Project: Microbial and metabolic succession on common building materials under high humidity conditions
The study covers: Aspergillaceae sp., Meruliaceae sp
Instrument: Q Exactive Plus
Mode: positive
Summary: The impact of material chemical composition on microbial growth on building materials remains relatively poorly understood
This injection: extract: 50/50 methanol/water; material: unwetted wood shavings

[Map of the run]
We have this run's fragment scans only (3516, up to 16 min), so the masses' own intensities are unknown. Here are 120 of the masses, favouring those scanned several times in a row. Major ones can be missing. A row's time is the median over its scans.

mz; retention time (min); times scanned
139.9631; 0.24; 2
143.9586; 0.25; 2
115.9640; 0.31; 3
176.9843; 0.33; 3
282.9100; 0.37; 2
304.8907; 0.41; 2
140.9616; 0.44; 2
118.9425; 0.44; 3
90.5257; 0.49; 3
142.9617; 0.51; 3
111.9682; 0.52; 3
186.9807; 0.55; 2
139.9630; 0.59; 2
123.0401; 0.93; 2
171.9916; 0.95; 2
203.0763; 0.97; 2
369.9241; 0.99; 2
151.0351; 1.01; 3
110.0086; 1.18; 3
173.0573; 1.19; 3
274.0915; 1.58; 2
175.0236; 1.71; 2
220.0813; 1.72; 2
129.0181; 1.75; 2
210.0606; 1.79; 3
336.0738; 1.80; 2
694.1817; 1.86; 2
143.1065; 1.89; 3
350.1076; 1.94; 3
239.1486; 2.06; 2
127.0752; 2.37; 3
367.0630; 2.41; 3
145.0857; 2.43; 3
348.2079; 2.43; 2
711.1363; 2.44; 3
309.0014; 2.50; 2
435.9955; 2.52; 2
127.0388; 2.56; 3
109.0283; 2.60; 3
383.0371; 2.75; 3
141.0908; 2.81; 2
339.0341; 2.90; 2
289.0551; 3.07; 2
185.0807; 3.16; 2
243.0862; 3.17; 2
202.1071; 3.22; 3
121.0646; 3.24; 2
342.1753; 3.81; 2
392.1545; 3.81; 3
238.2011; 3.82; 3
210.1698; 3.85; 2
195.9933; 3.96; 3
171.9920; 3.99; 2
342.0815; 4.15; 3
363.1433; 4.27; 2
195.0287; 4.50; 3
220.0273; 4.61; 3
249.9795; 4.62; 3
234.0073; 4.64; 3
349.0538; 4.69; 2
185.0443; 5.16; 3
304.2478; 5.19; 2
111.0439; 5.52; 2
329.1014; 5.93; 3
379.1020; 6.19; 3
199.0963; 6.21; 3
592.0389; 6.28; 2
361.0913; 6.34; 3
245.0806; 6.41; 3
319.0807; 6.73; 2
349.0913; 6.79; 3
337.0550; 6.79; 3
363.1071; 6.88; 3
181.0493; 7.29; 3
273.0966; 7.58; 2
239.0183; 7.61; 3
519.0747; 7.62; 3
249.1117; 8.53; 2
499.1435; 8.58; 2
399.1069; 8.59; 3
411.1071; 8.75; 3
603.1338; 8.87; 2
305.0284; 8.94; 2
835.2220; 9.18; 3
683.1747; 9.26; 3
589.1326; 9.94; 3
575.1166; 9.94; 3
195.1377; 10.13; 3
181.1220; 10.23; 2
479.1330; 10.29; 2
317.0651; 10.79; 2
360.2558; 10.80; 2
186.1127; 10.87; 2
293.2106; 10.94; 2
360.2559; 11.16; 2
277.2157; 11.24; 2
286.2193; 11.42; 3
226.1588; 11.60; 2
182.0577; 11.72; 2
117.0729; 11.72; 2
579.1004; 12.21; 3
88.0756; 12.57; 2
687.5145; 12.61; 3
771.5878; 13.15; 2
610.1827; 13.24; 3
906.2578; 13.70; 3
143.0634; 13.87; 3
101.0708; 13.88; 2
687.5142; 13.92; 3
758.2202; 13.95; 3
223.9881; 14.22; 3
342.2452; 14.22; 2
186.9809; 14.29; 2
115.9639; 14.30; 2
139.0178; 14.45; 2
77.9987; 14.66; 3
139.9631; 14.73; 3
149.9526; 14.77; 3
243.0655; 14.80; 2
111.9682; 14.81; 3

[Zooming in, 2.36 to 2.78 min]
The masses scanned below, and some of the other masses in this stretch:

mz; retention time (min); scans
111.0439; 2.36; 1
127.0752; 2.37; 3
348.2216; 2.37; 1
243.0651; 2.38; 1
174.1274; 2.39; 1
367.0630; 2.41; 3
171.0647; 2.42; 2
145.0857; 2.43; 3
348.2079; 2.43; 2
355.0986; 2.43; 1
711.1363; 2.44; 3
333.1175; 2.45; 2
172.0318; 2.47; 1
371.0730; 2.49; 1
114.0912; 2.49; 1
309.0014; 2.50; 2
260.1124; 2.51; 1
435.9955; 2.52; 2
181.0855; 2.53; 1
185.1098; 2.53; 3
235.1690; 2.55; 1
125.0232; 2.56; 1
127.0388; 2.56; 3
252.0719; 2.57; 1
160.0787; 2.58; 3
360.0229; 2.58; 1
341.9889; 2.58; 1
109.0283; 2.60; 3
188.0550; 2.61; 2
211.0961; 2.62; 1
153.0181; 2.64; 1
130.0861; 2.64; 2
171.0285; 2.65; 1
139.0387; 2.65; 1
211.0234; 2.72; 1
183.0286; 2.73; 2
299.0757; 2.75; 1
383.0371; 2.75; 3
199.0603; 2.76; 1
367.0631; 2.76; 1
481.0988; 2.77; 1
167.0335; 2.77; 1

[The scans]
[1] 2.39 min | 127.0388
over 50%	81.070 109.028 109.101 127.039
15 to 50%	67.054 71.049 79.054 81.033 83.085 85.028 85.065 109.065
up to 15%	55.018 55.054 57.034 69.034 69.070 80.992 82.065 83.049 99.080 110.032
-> Tentative composition C6H7O3+. May be an in-source fragment.

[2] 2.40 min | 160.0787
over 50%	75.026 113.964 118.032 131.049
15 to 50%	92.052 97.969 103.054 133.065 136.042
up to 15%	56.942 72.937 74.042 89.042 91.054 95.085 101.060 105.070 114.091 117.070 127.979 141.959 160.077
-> Mass differences fit C3H6 to 118.032.

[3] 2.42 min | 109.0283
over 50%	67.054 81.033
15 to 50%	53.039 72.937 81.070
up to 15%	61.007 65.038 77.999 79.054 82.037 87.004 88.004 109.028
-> Composition C6H5O2+; not identified further. May be an in-source fragment.

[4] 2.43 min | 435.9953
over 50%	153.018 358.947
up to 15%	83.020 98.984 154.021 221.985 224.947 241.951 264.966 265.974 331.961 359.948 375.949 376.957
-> Reads as inorganic or metal-containing ion.

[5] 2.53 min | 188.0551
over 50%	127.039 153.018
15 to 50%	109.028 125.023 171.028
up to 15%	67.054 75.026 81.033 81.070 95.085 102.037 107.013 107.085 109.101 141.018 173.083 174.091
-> Composition C7H10NO5+; not identified further. Class: Benzene and substituted derivatives.
Fragment ions:
  109.028 = C6H5O2+ (loss of CH5NO3)
  125.023 = C6H5O3+ (loss of CH5NO2)
  127.039 = C6H7O3+ (loss of CH3NO2)
  153.018 = C7H5O4+ (loss of H2O + NH3)
  171.028 = C7H7O5+ (loss of NH3)

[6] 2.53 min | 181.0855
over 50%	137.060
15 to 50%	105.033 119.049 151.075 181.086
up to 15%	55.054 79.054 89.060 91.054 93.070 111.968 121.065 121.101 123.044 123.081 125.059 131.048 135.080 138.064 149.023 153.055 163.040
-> Composition C10H13O3+; not identified further.
Chance of each structure for C10H12O3 [M+H]+:
  Coniferyl alcohol, COc1cc(C=CCO)ccc1O (0.11)
  something else (0.89)
Fragment ions:
  89.060 = C4H9O2+ (loss of C6H4O)
  91.054 = C7H7+ (loss of C3H6O3)
  93.070 = C7H9+ (loss of C3H4O3)
  105.033 = C7H5O+ (loss of C3H8O2)
  119.049 = C8H7O+ (loss of C2H6O2)
  121.065 = C8H9O+ (loss of C2H4O2)
  123.044 = C7H7O2+ (loss of C3H6O)
  123.081 = C8H11O+ (loss of C2H2O2)
  131.048 = C9H7O+
  137.060 = C8H9O2+ (loss of C2H4O)
  151.075 = C9H11O2+ (loss of CH2O)
  181.086 = C10H13O3+ (precursor)

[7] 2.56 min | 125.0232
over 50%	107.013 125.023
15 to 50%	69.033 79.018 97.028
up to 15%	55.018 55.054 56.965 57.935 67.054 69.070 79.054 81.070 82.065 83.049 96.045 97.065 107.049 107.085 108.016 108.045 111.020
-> Composition C6H5O3+; not identified further. May be an in-source fragment.
Fragment ions:
  69.033 = C4H5O+ (loss of C2O2)
  79.018 = C5H3O+ (loss of CH2O2)
  97.028 = C5H5O2+ (loss of CO)
  125.023 = C6H5O3+ (precursor)

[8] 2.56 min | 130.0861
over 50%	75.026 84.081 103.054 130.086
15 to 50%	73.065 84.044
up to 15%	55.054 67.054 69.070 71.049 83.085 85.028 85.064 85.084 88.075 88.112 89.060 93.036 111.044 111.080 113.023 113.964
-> Likely formula C6H11NO2 ([M+H]+, ion C6H12NO2+).
Fragment ions:
  55.054 = C4H7+ (loss of C2H5NO2)
  67.054 = C5H7+ (loss of CH5NO2)
  69.070 = C5H9+ (loss of CH3NO2)
  71.049 = C4H7O+ (loss of C2H5NO)
  73.065 = C4H9O+ (loss of C2H3NO)
  84.044 = C4H6NO+ (loss of C2H6O)
  84.081 = C5H10N+ (loss of CH2O2)
  85.028 = C4H5O2+ (loss of C2H7N)
  85.064 = C5H9O+ (loss of CH3NO)
  88.075 = C4H10NO+ (loss of C2H2O)
  89.060 = C4H9O2+ (loss of C2H3N)
  130.086 = C6H12NO2+ (precursor)

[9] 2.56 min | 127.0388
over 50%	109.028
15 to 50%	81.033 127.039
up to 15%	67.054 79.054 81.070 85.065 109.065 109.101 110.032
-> Level 3: related to the [M+H-H2O]+ ion of 3,4-dihydroxyphenylglycol, OCC(O)c1ccc(O)c(O)c1, with -C2H2 (-26.0157 Da). (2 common, 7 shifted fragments) That gives C6H7O3+. The formula is firmer than the structure.
Fragment ions:
  81.033 = C5H5O+ (loss of CH2O2)
  109.028 = C6H5O2+ (loss of H2O)
  127.039 = C6H7O3+ (precursor)

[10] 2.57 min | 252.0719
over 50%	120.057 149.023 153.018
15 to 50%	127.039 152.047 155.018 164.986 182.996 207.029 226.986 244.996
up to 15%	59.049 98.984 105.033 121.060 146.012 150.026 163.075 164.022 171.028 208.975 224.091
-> By mass alone: 59.049 C3H7O+.

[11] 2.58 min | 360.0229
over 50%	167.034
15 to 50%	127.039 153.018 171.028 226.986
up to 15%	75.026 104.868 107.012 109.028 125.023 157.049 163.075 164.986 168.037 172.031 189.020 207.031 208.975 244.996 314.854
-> By mass alone: 127.039 C6H7O3+, 109.028 C6H5O2+.

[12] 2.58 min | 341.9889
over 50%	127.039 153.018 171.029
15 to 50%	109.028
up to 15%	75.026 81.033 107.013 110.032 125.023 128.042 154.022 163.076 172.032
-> By mass alone: 127.039 C6H7O3+, 125.023 C6H5O3+, 109.028 C6H5O2+.

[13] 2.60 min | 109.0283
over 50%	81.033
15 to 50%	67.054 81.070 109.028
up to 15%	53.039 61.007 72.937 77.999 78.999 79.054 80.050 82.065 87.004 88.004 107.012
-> Composition C6H5O2+; not identified further. May be an in-source fragment.
Fragment ions:
  53.039 = C4H5+ (loss of C2O2)
  81.033 = C5H5O+ (loss of CO)
  109.028 = C6H5O2+ (precursor)

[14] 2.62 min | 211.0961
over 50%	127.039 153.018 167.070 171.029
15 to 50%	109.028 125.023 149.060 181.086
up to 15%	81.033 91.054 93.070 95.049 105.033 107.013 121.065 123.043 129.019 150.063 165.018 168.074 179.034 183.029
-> Composition C11H15O4+; not identified further. A better scan would help confirm this.
Fragment ions:
  81.033 = C5H5O+ (loss of C6H10O3)
  93.070 = C7H9+ (loss of C4H6O4)
  105.033 = C7H5O+ (loss of C4H10O3)
  109.028 = C6H5O2+ (loss of C5H10O2)
  121.065 = C8H9O+ (loss of C3H6O3)
  123.043 = C7H7O2+ (loss of C4H8O2)
  125.023 = C6H5O3+ (loss of C5H10O)
  127.039 = C6H7O3+ (loss of C5H8O)
  149.060 = C9H9O2+ (loss of C2H6O2)
  153.018 = C7H5O4+ (loss of C4H10)
  167.070 = C9H11O3+ (loss of C2H4O)
  181.086 = C10H13O3+ (loss of CH2O)

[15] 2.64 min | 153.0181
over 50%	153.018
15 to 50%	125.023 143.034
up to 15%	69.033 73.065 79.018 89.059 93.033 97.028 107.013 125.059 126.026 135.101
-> [M+H-H2O]+ of C7H6O5: Gallic acid, O=C(O)c1cc(O)c(O)c(O)c1, or an isomer much like it.
Chance of each structure for C7H6O5 [M+H-H2O]+:
  Gallic acid, O=C(O)c1cc(O)c(O)c(O)c1 (0.37)
  something else (0.63)
Fragment ions:
  79.018 = C5H3O+ (loss of C2H2O3)
  125.023 = C6H5O3+ (loss of CO)
  153.018 = C7H5O4+ (precursor)

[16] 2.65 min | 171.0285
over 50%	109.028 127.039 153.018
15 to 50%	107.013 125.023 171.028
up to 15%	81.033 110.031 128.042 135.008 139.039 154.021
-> Level 2: Gallic acid | C7H6O5 | [M+H]+ | O=C(O)c1cc(O)c(O)c(O)c1. (Benzenoids / Benzene and substituted derivatives).
Fragment ions:
  81.033 = C5H5O+ (loss of C2H2O4)
  109.028 = C6H5O2+ (loss of CH2O3)
  125.023 = C6H5O3+ (loss of CH2O2)
  127.039 = C6H7O3+ (loss of CO2)
  153.018 = C7H5O4+ (loss of H2O)
  171.028 = C7H7O5+ (precursor)

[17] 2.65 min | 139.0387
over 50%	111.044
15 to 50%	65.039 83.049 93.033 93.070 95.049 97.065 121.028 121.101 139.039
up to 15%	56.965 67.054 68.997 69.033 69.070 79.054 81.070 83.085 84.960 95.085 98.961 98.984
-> Likely formula C7H6O3 ([M+H]+, ion C7H7O3+).
Chance of each structure for C7H6O3 [M+H]+:
  COC1=CC(=O)C=CC1=O (0.13)
  4-methoxycyclohexa-3,5-diene-1,2-dione, COC1=CC(=O)C(=O)C=C1 (0.09)
  3-methoxy-[1,2]benzoquinone, COC1=CC=CC(=O)C1=O (0.07)
  2-hydroxy-5-methylcyclohexa-2,5-diene-1,4-dione, CC1=CC(=O)C(O)=CC1=O (0.05)
  4-(hydroxymethyl)cyclohexa-3,5-diene-1,2-dione, O=C1C=CC(CO)=CC1=O (0.04)
  something else (0.62)
Fragment ions:
  65.039 = C5H5+ (loss of C2H2O3)
  67.054 = C5H7+ (loss of C2O3)
  68.997 = C3HO2+ (loss of C4H6O)
  69.033 = C4H5O+ (loss of C3H2O2)
  83.049 = C5H7O+ (loss of C2O2)
  93.033 = C6H5O+ (loss of CH2O2)
  95.049 = C6H7O+ (loss of CO2)
  111.044 = C6H7O2+ (loss of CO)
  121.028 = C7H5O2+ (loss of H2O)
  139.039 = C7H7O3+ (precursor)

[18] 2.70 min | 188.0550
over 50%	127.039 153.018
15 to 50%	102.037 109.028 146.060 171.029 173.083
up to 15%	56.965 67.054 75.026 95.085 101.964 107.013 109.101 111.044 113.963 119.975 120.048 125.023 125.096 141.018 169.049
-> Likely formula C7H6O5 ([M+NH4]+, ion C7H10NO5+). Class: Benzene and substituted derivatives.
Chance of each structure for C7H6O5 [M+NH4]+:
  Gallic acid, O=C(O)c1cc(O)c(O)c(O)c1 (0.43)
  something else (0.57)
Fragment ions:
  67.054 = C5H7+ (loss of C2H3NO5)
  109.028 = C6H5O2+ (loss of CH5NO3)
  111.044 = C6H7O2+ (loss of CH3NO3)
  125.023 = C6H5O3+ (loss of CH5NO2)
  127.039 = C6H7O3+ (loss of CH3NO2)
  141.018 = C6H5O4+ (loss of CH5NO)
  153.018 = C7H5O4+ (loss of H2O + NH3)
  171.029 = C7H7O5+ (loss of NH3)

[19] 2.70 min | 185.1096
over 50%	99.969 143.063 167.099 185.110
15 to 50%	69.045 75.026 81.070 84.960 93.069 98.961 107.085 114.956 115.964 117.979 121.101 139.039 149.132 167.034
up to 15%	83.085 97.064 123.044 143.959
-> Mass differences fit H2O to 167.099, HCl to 149.132, C3H6 to 143.063. By mass alone: 149.132 C11H17+, 121.101 C9H13+, 107.085 C8H11+, 93.069 C7H9+, 83.085 C6H11+, 81.070 C6H9+, 69.045 C3H5N2+.

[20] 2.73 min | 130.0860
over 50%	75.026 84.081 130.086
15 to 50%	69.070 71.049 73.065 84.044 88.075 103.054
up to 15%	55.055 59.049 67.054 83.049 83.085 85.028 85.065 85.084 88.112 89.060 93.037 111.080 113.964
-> Likely formula C6H11NO2 ([M+H]+, ion C6H12NO2+).
Fragment ions:
  55.055 = C4H7+ (loss of C2H5NO2)
  67.054 = C5H7+ (loss of CH5NO2)
  69.070 = C5H9+ (loss of CH3NO2)
  71.049 = C4H7O+ (loss of C2H5NO)
  73.065 = C4H9O+ (loss of C2H3NO)
  84.044 = C4H6NO+ (loss of C2H6O)
  84.081 = C5H10N+ (loss of CH2O2)
  85.028 = C4H5O2+ (loss of C2H7N)
  85.065 = C5H9O+ (loss of CH3NO)
  88.075 = C4H10NO+ (loss of C2H2O)
  89.060 = C4H9O2+ (loss of C2H3N)
  130.086 = C6H12NO2+ (precursor)

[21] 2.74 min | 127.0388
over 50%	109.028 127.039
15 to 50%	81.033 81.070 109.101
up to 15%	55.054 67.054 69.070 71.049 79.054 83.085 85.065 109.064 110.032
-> Composition C6H7O3+; not identified further.
Fragment ions:
  55.054 = C4H7+ (loss of C2O3)
  71.049 = C4H7O+ (loss of C2O2)
  81.033 = C5H5O+ (loss of CH2O2)
  109.028 = C6H5O2+ (loss of H2O)
  127.039 = C6H7O3+ (precursor)

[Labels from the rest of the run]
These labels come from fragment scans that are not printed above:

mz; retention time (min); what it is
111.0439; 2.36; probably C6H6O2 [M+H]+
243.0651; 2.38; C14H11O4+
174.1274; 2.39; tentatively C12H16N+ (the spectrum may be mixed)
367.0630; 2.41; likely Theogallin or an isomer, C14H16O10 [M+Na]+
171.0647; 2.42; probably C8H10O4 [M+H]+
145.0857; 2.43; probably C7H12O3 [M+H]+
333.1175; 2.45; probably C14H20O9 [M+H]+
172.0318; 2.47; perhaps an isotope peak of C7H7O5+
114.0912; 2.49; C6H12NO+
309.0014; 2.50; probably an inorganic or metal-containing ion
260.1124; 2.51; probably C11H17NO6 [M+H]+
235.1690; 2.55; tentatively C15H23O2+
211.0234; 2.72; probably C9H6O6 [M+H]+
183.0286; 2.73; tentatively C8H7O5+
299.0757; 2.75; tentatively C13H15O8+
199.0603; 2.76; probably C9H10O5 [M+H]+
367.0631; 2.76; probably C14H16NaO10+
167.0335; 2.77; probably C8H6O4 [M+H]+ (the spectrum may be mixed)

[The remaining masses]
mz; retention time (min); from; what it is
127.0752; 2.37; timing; probably [M+H-H2O]+ of the molecule that gives 145.0857 (C7H12O3)
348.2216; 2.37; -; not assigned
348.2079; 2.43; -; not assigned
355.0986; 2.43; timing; probably [M+Na]+ of the molecule that gives 333.1175 (C14H20O9)
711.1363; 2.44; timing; probably [2M+Na]+ of the molecule that gives 367.0630 (likely Theogallin or an isomer)
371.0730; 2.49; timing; probably [M+K]+ of the molecule that gives 333.1175 (C14H20O9)
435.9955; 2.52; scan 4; probably an inorganic or metal-containing ion
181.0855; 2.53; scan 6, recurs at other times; C10H13O3+ (perhaps background, or a peak's tail)
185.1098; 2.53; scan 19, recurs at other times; not assigned (perhaps background, or a peak's tail)
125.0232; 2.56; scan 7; probably C6H5O3+
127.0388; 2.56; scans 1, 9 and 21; tentatively C6H7O3+
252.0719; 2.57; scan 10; not assigned
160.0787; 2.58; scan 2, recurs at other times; not assigned (perhaps background, or a peak's tail)
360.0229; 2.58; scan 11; not assigned
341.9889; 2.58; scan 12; not assigned
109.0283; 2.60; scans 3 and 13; probably C6H5O2+
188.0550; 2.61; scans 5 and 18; probably C7H6O5 [M+NH4]+
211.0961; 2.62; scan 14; probably C11H15O4+
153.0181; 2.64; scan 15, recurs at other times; Gallic acid or an isomer, C7H6O5 [M+H-H2O]+ (perhaps background, or a peak's tail)
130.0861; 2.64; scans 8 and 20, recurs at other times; probably C6H11NO2 [M+H]+ (perhaps background, or a peak's tail)
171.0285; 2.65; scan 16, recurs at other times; putatively Gallic acid, C7H6O5 [M+H]+ (perhaps background, or a peak's tail)
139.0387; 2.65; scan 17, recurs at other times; probably C7H6O3 [M+H]+ (perhaps background, or a peak's tail)
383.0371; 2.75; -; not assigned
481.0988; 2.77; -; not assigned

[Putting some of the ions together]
- At 2.41 min, 2 masses probably come from one molecule, likely Theogallin or an isomer (C14H16O10): 367.0630 [M+Na]+ and 711.1363 [2M+Na]+.
- At 2.43 min, 2 masses probably come from one molecule, C7H12O3: 145.0857 [M+H]+ and 127.0752 [M+H-H2O]+.
- At 2.45 min, 3 masses probably come from one molecule, C14H20O9: 333.1175 [M+H]+, 355.0986 [M+Na]+ and 371.0730 [M+K]+.